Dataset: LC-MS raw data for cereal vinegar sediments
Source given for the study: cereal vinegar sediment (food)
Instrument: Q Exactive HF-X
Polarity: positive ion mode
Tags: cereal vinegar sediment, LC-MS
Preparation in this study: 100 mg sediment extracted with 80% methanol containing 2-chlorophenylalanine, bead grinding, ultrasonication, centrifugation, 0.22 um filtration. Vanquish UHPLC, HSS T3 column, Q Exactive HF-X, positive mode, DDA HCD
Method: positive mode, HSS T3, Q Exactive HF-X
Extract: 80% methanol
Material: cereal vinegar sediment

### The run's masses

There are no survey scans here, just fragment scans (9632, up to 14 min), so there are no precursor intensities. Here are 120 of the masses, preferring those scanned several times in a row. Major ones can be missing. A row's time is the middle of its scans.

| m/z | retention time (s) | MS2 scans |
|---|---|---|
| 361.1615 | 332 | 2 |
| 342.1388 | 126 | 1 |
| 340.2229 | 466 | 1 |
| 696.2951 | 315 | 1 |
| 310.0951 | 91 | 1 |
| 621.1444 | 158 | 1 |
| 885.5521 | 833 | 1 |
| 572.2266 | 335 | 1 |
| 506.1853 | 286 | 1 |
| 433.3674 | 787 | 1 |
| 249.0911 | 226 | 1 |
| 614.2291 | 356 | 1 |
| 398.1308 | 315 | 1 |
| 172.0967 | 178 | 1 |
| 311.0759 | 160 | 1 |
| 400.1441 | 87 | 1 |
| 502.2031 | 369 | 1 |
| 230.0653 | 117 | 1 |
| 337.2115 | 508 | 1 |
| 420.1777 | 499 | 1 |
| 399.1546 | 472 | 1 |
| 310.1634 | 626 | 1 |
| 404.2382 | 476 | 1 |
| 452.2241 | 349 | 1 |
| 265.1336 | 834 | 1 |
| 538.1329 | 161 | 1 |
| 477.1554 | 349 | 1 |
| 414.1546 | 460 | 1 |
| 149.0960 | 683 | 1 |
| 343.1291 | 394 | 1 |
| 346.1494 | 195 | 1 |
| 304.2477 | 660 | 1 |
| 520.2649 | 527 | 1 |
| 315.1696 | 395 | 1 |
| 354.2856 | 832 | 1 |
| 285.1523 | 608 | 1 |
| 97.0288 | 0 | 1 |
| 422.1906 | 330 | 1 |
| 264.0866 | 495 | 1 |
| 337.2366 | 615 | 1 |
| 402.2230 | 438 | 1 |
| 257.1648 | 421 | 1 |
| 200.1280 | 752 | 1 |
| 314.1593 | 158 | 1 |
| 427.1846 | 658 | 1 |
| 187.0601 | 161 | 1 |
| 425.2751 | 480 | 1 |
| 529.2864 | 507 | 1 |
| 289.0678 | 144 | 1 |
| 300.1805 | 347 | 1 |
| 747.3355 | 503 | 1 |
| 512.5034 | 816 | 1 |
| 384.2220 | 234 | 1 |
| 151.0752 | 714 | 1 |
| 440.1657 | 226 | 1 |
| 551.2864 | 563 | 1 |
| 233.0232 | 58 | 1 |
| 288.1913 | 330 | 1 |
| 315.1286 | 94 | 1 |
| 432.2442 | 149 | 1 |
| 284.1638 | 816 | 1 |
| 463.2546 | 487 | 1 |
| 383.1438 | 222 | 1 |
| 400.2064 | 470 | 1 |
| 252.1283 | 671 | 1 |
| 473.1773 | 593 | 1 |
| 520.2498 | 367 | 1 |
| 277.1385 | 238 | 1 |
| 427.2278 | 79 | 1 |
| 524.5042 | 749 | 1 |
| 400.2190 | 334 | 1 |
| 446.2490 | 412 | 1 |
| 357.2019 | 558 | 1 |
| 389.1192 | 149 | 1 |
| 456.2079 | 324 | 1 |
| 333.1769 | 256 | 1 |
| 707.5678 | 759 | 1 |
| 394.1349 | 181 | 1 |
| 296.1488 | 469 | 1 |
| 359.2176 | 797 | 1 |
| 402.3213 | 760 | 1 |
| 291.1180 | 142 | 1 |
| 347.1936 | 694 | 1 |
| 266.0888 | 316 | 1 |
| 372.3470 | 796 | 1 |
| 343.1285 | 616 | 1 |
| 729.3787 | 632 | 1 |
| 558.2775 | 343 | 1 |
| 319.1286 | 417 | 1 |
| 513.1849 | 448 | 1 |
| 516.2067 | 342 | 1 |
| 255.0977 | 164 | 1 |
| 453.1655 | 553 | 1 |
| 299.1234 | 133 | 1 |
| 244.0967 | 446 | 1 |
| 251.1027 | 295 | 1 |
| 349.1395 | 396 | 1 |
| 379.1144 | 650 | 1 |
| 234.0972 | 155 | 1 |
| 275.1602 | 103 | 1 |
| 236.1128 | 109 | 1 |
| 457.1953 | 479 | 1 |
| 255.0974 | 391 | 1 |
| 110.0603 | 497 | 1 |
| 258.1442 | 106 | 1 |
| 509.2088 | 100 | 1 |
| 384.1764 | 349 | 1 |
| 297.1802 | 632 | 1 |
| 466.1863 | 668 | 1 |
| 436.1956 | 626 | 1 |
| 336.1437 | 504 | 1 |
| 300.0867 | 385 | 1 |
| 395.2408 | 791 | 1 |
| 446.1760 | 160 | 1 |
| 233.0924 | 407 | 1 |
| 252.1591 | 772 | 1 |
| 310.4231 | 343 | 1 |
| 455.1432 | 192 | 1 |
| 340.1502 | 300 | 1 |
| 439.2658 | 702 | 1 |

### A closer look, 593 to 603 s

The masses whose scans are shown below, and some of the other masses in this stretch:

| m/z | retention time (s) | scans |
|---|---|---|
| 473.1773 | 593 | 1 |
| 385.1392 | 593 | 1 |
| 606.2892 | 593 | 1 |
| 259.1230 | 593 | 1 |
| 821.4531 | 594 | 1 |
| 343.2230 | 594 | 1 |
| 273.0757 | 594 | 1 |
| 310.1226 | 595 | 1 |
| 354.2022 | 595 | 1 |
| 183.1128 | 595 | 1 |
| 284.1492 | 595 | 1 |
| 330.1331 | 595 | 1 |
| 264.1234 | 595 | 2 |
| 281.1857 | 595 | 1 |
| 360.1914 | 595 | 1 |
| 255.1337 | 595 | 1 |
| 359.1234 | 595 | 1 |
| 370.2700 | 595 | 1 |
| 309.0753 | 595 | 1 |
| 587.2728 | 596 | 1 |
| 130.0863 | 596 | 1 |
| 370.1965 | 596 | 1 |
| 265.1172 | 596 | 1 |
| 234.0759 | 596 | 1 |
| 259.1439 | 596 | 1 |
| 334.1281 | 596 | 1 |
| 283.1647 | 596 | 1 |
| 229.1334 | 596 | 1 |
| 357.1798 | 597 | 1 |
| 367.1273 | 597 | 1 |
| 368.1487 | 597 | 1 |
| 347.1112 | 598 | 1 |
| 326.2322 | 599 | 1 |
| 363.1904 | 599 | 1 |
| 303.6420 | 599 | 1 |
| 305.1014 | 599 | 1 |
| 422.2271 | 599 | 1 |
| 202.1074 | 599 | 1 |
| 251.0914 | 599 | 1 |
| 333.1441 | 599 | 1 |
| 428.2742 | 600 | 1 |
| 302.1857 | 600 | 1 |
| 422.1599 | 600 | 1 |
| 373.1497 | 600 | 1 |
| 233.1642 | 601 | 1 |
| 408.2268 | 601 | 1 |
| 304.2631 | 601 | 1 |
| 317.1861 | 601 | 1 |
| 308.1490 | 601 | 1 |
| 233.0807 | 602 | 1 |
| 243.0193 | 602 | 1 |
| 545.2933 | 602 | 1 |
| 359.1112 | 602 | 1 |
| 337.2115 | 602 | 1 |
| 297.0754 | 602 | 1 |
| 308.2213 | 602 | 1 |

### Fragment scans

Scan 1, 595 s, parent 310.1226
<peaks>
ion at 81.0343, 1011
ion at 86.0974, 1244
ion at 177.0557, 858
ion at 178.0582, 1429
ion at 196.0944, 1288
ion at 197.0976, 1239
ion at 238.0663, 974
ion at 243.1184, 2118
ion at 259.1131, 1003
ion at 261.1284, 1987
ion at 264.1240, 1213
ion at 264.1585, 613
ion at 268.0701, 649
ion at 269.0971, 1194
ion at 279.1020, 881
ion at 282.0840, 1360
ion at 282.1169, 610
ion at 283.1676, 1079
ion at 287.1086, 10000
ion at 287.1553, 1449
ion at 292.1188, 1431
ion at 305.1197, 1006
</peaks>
Small ions: 81.0343 C5H5O+. No confident formula. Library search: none.

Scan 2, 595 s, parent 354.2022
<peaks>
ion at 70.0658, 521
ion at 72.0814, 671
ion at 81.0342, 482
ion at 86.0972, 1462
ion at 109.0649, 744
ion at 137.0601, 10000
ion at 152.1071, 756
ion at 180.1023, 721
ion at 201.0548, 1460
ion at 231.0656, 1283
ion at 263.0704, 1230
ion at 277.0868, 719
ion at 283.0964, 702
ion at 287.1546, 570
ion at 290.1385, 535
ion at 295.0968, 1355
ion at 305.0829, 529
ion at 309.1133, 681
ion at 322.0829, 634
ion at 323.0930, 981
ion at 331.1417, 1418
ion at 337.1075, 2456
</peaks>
Small ions: 109.0649 C7H9O+, 86.0972 C5H12N+, 72.0814 C4H10N+, 70.0658 C4H8N+. Ranked ion formulas (unconfirmed): C17H28N3O5+ 0.10. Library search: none.

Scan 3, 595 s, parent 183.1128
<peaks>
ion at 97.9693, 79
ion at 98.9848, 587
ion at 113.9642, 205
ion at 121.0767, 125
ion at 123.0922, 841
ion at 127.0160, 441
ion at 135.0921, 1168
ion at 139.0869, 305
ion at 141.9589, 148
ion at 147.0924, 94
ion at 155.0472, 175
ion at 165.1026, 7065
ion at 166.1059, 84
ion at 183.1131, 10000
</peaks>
Ion formula C9H15N2O2+; adduct and structure open.
Peak assignments: 123.0922: C7H11N2+ (loss of C2H4O2); 135.0921: C8H11N2+ (loss of CH4O2); 139.0869: C7H11N2O+ (loss of C2H4O); 165.1026: C9H13N2O+ (loss of H2O); 183.1131: precursor

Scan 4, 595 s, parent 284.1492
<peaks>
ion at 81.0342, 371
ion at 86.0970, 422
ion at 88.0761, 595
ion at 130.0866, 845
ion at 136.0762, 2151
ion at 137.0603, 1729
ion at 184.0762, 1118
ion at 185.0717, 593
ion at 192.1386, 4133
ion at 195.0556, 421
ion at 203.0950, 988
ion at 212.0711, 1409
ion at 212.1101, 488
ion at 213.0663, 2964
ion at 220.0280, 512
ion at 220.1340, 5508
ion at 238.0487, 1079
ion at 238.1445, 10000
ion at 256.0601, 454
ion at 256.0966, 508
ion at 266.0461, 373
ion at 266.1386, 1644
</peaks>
C14H22NO5+; most likely C14H21NO5 as [M+H]+. No structure assigned. Likely class: Carboxylic acids and derivatives.
Peak assignments: 86.0970: C5H12N+; 88.0761: C4H10NO+; 130.0866: C6H12NO2+; 136.0762: C8H10NO+; 137.0603: C8H9O2+; 184.0762: C12H10NO+; 192.1386: C12H18NO+ (loss of C2H4O4); 220.1340: C13H18NO2+ (loss of CH2O2 + H2O); 238.1445: C13H20NO3+ (loss of CH2O2)

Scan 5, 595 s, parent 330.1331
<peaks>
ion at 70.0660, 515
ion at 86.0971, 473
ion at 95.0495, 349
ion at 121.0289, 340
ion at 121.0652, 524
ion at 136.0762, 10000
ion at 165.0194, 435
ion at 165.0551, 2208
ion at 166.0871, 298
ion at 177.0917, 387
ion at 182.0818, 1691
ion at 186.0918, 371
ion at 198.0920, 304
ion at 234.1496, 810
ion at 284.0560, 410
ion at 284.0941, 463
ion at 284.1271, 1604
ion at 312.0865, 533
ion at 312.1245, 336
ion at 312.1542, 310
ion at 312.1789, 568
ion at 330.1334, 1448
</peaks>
Ion formula C18H20NO5+; adduct and structure open. Likely class: Carboxylic acids and derivatives.
Peak assignments: 70.0660: C4H8N+; 86.0971: C5H12N+; 121.0652: C8H9O+; 136.0762: C8H10NO+; 165.0194: C8H5O4+; 165.0551: C9H9O3+; 182.0818: C9H12NO3+; 330.1334: precursor

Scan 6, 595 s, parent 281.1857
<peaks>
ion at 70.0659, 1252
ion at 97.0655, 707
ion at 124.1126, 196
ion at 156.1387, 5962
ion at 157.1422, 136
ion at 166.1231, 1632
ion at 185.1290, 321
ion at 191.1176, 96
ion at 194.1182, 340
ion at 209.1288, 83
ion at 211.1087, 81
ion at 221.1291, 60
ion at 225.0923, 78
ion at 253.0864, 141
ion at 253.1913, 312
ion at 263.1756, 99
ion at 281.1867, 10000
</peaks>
Ion formula C15H25N2O3+; adduct and structure open. Likely class: Carboxylic acids and derivatives.
Peak assignments: 70.0659: C4H8N+; 97.0655: C6H9O+; 156.1387: C9H18NO+; 166.1231: C10H16NO+; 185.1290: C9H17N2O2+ (loss of C6H8O); 194.1182: C11H16NO2+ (loss of C4H9NO); 253.1913: C14H25N2O2+ (loss of CO); 281.1867: precursor

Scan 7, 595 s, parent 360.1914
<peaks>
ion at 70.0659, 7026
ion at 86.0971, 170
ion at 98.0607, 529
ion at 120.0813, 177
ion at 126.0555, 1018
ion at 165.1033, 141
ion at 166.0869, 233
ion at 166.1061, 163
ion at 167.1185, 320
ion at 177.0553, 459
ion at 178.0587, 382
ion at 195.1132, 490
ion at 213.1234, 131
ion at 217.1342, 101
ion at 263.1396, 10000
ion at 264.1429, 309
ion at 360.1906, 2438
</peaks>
Ion formula C19H26N3O4+; adduct and structure open. Likely class: Polypeptides.
Peak assignments: 70.0659: C4H8N+; 98.0607: C5H8NO+; 126.0555: C6H8NO2+; 177.0553: C10H9O3+; 195.1132: C10H15N2O2+; 263.1396: C14H19N2O3+ (loss of C5H7NO); 360.1906: precursor

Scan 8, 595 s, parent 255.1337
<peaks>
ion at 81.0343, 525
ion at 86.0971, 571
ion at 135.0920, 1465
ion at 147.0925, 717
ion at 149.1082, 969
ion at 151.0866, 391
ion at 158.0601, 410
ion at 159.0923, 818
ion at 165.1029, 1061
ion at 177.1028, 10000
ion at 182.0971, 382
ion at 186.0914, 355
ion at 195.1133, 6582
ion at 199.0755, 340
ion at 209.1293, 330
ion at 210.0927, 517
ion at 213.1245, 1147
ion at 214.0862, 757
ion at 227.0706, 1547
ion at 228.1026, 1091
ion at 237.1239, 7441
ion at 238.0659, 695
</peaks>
Ion formula C12H19N2O4+; adduct and structure open.
Peak assignments: 81.0343: C5H5O+; 86.0971: C5H12N+; 135.0920: C8H11N2+; 147.0925: C9H11N2+; 149.1082: C9H13N2+; 158.0601: C10H8NO+; 159.0923: C10H11N2+; 165.1029: C9H13N2O+ (loss of C3H6O3); 177.1028: C10H13N2O+ (loss of C2H6O3); 195.1133: C10H15N2O2+ (loss of C2H4O2); 213.1245: C10H17N2O3+ (loss of C2H2O); 237.1239: C12H17N2O3+ (loss of H2O)

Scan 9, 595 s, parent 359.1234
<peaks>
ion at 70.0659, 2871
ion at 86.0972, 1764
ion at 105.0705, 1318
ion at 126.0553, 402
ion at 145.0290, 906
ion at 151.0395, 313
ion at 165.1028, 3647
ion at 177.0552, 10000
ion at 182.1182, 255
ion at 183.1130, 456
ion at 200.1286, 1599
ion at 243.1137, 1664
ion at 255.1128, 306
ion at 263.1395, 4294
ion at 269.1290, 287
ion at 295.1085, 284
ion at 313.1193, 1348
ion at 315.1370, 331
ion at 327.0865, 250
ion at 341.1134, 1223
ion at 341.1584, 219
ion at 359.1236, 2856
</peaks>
C18H19N2O6+; most likely C18H18N2O6 as [M+H]+. No structure assigned.
Peak assignments: 70.0659: C4H8N+; 86.0972: C5H12N+; 105.0705: C8H9+; 126.0553: C6H8NO2+; 145.0290: C9H5O2+; 165.1028: C9H13N2O+; 177.0552: C10H9O3+; 243.1137: C14H15N2O2+; 313.1193: C17H17N2O4+ (loss of CH2O2); 359.1236: precursor

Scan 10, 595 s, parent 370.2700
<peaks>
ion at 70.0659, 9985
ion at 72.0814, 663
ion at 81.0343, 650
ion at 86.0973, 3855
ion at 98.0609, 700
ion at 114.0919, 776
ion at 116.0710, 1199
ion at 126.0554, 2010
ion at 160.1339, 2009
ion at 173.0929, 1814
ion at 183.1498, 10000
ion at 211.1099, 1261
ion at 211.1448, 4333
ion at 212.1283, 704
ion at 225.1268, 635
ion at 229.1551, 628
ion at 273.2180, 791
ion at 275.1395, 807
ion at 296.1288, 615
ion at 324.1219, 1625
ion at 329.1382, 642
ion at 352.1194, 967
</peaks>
C19H36N3O4+; most likely C19H35N3O4 as [M+H]+. No structure assigned.
Peak assignments: 70.0659: C4H8N+; 72.0814: C4H10N+; 81.0343: C5H5O+; 86.0973: C5H12N+; 98.0609: C5H8NO+; 114.0919: C6H12NO+; 116.0710: C5H10NO2+; 126.0554: C6H8NO2+; 160.1339: C8H18NO2+; 173.0929: C7H13N2O3+; 183.1498: C10H19N2O+; 211.1448: C11H19N2O2+; 212.1283: C11H18NO3+; 229.1551: C11H21N2O3+; 273.2180: C14H29N2O3+ (loss of C5H7NO)

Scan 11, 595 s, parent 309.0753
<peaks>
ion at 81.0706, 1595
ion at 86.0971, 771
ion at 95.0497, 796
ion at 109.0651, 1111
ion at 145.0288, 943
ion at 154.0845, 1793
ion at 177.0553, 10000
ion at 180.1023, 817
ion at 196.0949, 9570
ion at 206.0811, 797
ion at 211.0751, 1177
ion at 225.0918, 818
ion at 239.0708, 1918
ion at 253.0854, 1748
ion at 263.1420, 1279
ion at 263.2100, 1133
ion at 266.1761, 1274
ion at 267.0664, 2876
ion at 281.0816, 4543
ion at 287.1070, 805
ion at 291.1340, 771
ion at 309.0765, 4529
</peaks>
Losses from the precursor: CO to 281.0816, C2H2O to 267.0664. Small ions: 109.0651 C7H9O+, 95.0497 C6H7O+, 86.0971 C5H12N+, 81.0706 C6H9+. No confident formula. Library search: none.

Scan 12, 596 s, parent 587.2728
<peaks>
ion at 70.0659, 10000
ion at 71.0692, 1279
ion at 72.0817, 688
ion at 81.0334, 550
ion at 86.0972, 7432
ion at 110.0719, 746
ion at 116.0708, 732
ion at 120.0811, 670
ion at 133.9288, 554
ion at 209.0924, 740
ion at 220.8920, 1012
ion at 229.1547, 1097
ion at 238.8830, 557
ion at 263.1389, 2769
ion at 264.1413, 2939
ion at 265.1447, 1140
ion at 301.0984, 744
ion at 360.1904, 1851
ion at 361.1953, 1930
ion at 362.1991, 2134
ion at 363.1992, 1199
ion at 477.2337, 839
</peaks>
Small ions: 120.0811 C8H10N+, 116.0708 C5H10NO2+, 110.0719 C5H8N3+, 86.0972 C5H12N+, 81.0334 C5H5O+, 70.0659 C4H8N+. No confident formula. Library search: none.

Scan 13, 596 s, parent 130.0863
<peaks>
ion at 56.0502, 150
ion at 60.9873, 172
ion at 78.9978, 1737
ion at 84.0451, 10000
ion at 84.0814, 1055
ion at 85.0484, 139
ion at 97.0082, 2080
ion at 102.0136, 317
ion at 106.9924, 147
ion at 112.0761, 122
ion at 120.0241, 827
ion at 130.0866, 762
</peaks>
Ion formula C6H12NO2+; adduct and structure open.
Peak assignments: 84.0451: C4H6NO+ (loss of C2H6O); 84.0814: C5H10N+ (loss of CH2O2); 130.0866: precursor

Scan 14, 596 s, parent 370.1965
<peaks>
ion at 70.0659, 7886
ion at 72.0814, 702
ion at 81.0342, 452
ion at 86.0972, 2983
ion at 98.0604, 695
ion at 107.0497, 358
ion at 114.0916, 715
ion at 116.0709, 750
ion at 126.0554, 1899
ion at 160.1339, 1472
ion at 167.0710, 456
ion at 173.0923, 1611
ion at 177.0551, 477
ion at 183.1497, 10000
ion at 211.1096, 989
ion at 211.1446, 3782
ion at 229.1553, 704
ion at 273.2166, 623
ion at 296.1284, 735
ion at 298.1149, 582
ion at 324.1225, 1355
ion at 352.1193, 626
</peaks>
C17H28N3O6+; most likely C17H27N3O6 as [M+H]+. No structure assigned.
Peak assignments: 70.0659: C4H8N+; 72.0814: C4H10N+; 81.0342: C5H5O+; 86.0972: C5H12N+; 98.0604: C5H8NO+; 114.0916: C6H12NO+; 116.0709: C5H10NO2+; 126.0554: C6H8NO2+; 160.1339: C8H18NO2+; 167.0710: C9H11O3+; 173.0923: C7H13N2O3+; 177.0551: C10H9O3+; 183.1497: C10H19N2O+; 211.1096: C10H15N2O3+; 211.1446: C11H19N2O2+; 229.1553: C11H21N2O3+

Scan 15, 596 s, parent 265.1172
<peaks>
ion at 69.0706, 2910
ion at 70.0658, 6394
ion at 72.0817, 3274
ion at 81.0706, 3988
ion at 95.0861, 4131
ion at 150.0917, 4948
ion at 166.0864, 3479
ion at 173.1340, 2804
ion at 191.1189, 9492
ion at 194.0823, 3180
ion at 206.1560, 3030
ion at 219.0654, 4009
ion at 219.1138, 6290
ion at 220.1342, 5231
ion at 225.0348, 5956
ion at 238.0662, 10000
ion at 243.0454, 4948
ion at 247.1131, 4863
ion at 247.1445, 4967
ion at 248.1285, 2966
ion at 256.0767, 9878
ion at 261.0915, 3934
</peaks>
Losses from the precursor: CH2O2 to 219.1138, C2H2O3 to 191.1189. Small ions: 150.0917 C9H12NO+, 95.0861 C7H11+, 81.0706 C6H9+, 70.0658 C4H8N+, 69.0706 C5H9+. No confident formula. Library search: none.

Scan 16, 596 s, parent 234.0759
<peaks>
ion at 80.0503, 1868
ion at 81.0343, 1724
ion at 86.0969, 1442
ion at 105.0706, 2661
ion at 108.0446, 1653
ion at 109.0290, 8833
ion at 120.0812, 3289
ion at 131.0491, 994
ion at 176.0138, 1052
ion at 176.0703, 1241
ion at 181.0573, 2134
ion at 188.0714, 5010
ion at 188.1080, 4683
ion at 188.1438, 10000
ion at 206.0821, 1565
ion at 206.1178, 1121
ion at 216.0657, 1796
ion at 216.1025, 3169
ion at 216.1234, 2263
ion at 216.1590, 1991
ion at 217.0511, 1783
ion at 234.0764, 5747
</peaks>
Ion formula C12H12NO4+; adduct and structure open.
Peak assignments: 80.0503: C5H6N+; 81.0343: C5H5O+; 105.0706: C8H9+; 108.0446: C6H6NO+; 109.0290: C6H5O2+; 120.0812: C8H10N+; 131.0491: C9H7O+; 188.0714: C11H10NO2+ (loss of CH2O2); 206.0821: C11H12NO3+ (loss of CO); 216.0657: C12H10NO3+ (loss of H2O); 217.0511: C12H9O4+ (loss of NH3); 234.0764: precursor

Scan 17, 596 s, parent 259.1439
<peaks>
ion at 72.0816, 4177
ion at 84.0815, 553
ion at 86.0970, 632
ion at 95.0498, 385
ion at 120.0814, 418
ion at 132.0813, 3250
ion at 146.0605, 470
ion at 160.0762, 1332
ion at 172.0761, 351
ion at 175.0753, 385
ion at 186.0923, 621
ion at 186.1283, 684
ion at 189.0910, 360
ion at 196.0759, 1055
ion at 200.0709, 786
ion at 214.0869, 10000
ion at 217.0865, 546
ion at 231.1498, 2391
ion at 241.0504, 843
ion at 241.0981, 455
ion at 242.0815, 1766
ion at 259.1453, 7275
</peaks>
Ion formula probably C15H19N2O2+.
Peak assignments: 72.0816: C4H10N+; 84.0815: C5H10N+; 86.0970: C5H12N+; 120.0814: C8H10N+; 132.0813: C9H10N+; 146.0605: C9H8NO+; 160.0762: C10H10NO+ (loss of C5H9NO); 186.0923: C12H12NO+ (loss of C3H7NO); 186.1283: C13H16N+ (loss of C2H3NO2); 196.0759: C13H10NO+; 200.0709: C12H10NO2+ (loss of C3H9N); 214.0869: C13H12NO2+ (loss of C2H7N); 231.1498: C14H19N2O+ (loss of CO); 259.1453: precursor

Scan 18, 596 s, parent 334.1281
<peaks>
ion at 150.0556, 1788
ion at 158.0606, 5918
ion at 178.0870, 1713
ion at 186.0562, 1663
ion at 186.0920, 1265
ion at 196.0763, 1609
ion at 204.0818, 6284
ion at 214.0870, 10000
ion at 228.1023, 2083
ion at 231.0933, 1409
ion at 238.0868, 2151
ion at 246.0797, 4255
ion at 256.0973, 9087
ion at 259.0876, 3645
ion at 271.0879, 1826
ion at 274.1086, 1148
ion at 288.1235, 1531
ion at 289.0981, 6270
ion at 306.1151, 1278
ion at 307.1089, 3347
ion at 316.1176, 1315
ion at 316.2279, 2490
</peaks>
C17H20NO6+; most likely C17H19NO6 as [M+H]+. No structure assigned.
Peak assignments: 150.0556: C8H8NO2+; 158.0606: C10H8NO+; 178.0870: C10H12NO2+; 186.0562: C11H8NO2+; 186.0920: C12H12NO+; 196.0763: C13H10NO+; 204.0818: C15H10N+; 214.0870: C13H12NO2+; 228.1023: C14H14NO2+; 238.0868: C15H12NO2+; 256.0973: C15H14NO3+ (loss of C2H6O3); 274.1086: C15H16NO4+ (loss of C2H4O2); 288.1235: C16H18NO4+ (loss of CH2O2)

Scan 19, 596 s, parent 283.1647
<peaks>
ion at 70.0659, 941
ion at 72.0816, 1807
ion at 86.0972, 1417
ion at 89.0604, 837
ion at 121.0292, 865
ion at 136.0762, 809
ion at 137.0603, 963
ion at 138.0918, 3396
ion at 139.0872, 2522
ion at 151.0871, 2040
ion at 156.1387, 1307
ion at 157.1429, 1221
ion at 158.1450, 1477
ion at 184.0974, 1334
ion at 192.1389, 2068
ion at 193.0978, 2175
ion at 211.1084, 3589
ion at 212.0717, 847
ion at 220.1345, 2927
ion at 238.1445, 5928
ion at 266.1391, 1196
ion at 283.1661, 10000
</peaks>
Ion formula C14H23N2O4+; adduct and structure open.
Peak assignments: 70.0659: C4H8N+; 72.0816: C4H10N+; 86.0972: C5H12N+; 121.0292: C7H5O2+; 136.0762: C8H10NO+; 137.0603: C8H9O2+; 138.0918: C8H12NO+; 139.0872: C7H11N2O+; 151.0871: C8H11N2O+; 156.1387: C9H18NO+; 184.0974: C9H14NO3+ (loss of C5H9NO); 192.1389: C12H18NO+ (loss of C2H5NO3); 193.0978: C10H13N2O2+ (loss of C4H10O2); 211.1084: C10H15N2O3+ (loss of C4H8O); 220.1345: C13H18NO2+ (loss of CH5NO2); 238.1445: C13H20NO3+ (loss of CH3NO); 266.1391: C14H20NO4+ (loss of NH3); 283.1661: precursor

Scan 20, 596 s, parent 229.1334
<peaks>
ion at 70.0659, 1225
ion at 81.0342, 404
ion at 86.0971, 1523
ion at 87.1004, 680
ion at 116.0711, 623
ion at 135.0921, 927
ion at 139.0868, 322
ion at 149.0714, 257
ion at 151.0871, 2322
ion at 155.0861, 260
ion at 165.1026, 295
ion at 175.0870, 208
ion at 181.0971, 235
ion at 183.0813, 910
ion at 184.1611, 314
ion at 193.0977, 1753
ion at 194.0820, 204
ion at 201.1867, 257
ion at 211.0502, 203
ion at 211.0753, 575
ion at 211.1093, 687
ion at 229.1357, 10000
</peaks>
C14H17N2O+; most likely C14H16N2O as [M+H]+. No structure assigned.
Peak assignments: 70.0659: C4H8N+; 81.0342: C5H5O+; 86.0971: C5H12N+; 135.0921: C8H11N2+ (loss of C6H6O); 139.0868: C7H11N2O+ (loss of C7H6); 149.0714: C8H9N2O+ (loss of C6H8); 151.0871: C8H11N2O+ (loss of C6H6); 155.0861: C12H11+ (loss of C2H6N2O); 165.1026: C9H13N2O+ (loss of C5H4); 175.0870: C10H11N2O+ (loss of C4H6); 183.0813: C13H11O+ (loss of CH6N2); 229.1357: precursor

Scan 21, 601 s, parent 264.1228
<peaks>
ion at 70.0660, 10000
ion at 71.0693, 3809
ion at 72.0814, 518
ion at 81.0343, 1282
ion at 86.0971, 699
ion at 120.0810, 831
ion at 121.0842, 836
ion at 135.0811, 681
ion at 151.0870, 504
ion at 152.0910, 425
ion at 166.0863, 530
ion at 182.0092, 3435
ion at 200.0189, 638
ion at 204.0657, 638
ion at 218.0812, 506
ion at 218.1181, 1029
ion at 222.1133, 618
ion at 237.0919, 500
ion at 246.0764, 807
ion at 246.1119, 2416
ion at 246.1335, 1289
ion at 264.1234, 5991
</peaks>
C14H18NO4+; most likely C14H17NO4 as [M+H]+. No structure assigned.
Peak assignments: 70.0660: C4H8N+; 72.0814: C4H10N+; 81.0343: C5H5O+; 86.0971: C5H12N+; 120.0810: C8H10N+; 135.0811: C9H11O+; 166.0863: C9H12NO2+ (loss of C5H6O2); 204.0657: C11H10NO3+ (loss of C3H8O); 218.0812: C12H12NO3+ (loss of C2H6O); 218.1181: C13H16NO2+ (loss of CH2O2); 222.1133: C12H16NO3+ (loss of C2H2O); 264.1234: precursor

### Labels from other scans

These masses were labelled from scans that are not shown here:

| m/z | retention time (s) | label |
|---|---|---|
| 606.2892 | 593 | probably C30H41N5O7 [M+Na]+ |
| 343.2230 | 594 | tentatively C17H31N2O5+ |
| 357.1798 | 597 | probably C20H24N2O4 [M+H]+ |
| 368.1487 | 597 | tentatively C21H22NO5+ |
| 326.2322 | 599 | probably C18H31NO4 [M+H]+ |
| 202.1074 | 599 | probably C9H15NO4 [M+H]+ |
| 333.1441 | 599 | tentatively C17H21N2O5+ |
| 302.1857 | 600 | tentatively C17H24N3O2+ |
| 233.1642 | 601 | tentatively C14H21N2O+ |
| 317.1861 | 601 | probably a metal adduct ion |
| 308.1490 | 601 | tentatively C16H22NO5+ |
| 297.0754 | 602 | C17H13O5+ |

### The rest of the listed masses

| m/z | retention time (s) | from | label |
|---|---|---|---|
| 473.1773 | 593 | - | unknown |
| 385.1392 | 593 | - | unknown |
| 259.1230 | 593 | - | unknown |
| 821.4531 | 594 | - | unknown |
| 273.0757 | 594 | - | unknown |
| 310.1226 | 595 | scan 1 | unknown |
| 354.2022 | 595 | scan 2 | unknown |
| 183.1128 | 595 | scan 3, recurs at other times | C9H15N2O2+ (perhaps background, or a peak's tail) |
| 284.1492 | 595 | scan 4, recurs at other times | probably C14H21NO5 [M+H]+ (perhaps background, or a peak's tail) |
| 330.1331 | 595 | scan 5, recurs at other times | C18H20NO5+ (perhaps background, or a peak's tail) |
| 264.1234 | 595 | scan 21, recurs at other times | probably C14H17NO4 [M+H]+ (perhaps background, or a peak's tail) |
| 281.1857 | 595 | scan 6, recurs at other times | C15H25N2O3+ (perhaps background, or a peak's tail) |
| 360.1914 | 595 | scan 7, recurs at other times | C19H26N3O4+ (perhaps background, or a peak's tail) |
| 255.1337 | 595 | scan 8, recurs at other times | C12H19N2O4+ (perhaps background, or a peak's tail) |
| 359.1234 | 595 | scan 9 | probably C18H18N2O6 [M+H]+ |
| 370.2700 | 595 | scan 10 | probably C19H35N3O4 [M+H]+ |
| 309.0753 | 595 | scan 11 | unknown |
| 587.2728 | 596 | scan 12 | unknown |
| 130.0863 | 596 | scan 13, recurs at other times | C6H12NO2+ (perhaps background, or a peak's tail) |
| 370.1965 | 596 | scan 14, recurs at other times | probably C17H27N3O6 [M+H]+ (perhaps background, or a peak's tail) |
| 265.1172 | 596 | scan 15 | unknown |
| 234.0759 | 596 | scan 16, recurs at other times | C12H12NO4+ (perhaps background, or a peak's tail) |
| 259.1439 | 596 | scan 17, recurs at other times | tentatively C15H19N2O2+ (perhaps background, or a peak's tail) |
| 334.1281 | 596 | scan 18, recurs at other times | probably C17H19NO6 [M+H]+ (perhaps background, or a peak's tail) |
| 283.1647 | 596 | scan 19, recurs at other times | C14H23N2O4+ (perhaps background, or a peak's tail) |
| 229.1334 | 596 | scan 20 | probably C14H16N2O [M+H]+ |
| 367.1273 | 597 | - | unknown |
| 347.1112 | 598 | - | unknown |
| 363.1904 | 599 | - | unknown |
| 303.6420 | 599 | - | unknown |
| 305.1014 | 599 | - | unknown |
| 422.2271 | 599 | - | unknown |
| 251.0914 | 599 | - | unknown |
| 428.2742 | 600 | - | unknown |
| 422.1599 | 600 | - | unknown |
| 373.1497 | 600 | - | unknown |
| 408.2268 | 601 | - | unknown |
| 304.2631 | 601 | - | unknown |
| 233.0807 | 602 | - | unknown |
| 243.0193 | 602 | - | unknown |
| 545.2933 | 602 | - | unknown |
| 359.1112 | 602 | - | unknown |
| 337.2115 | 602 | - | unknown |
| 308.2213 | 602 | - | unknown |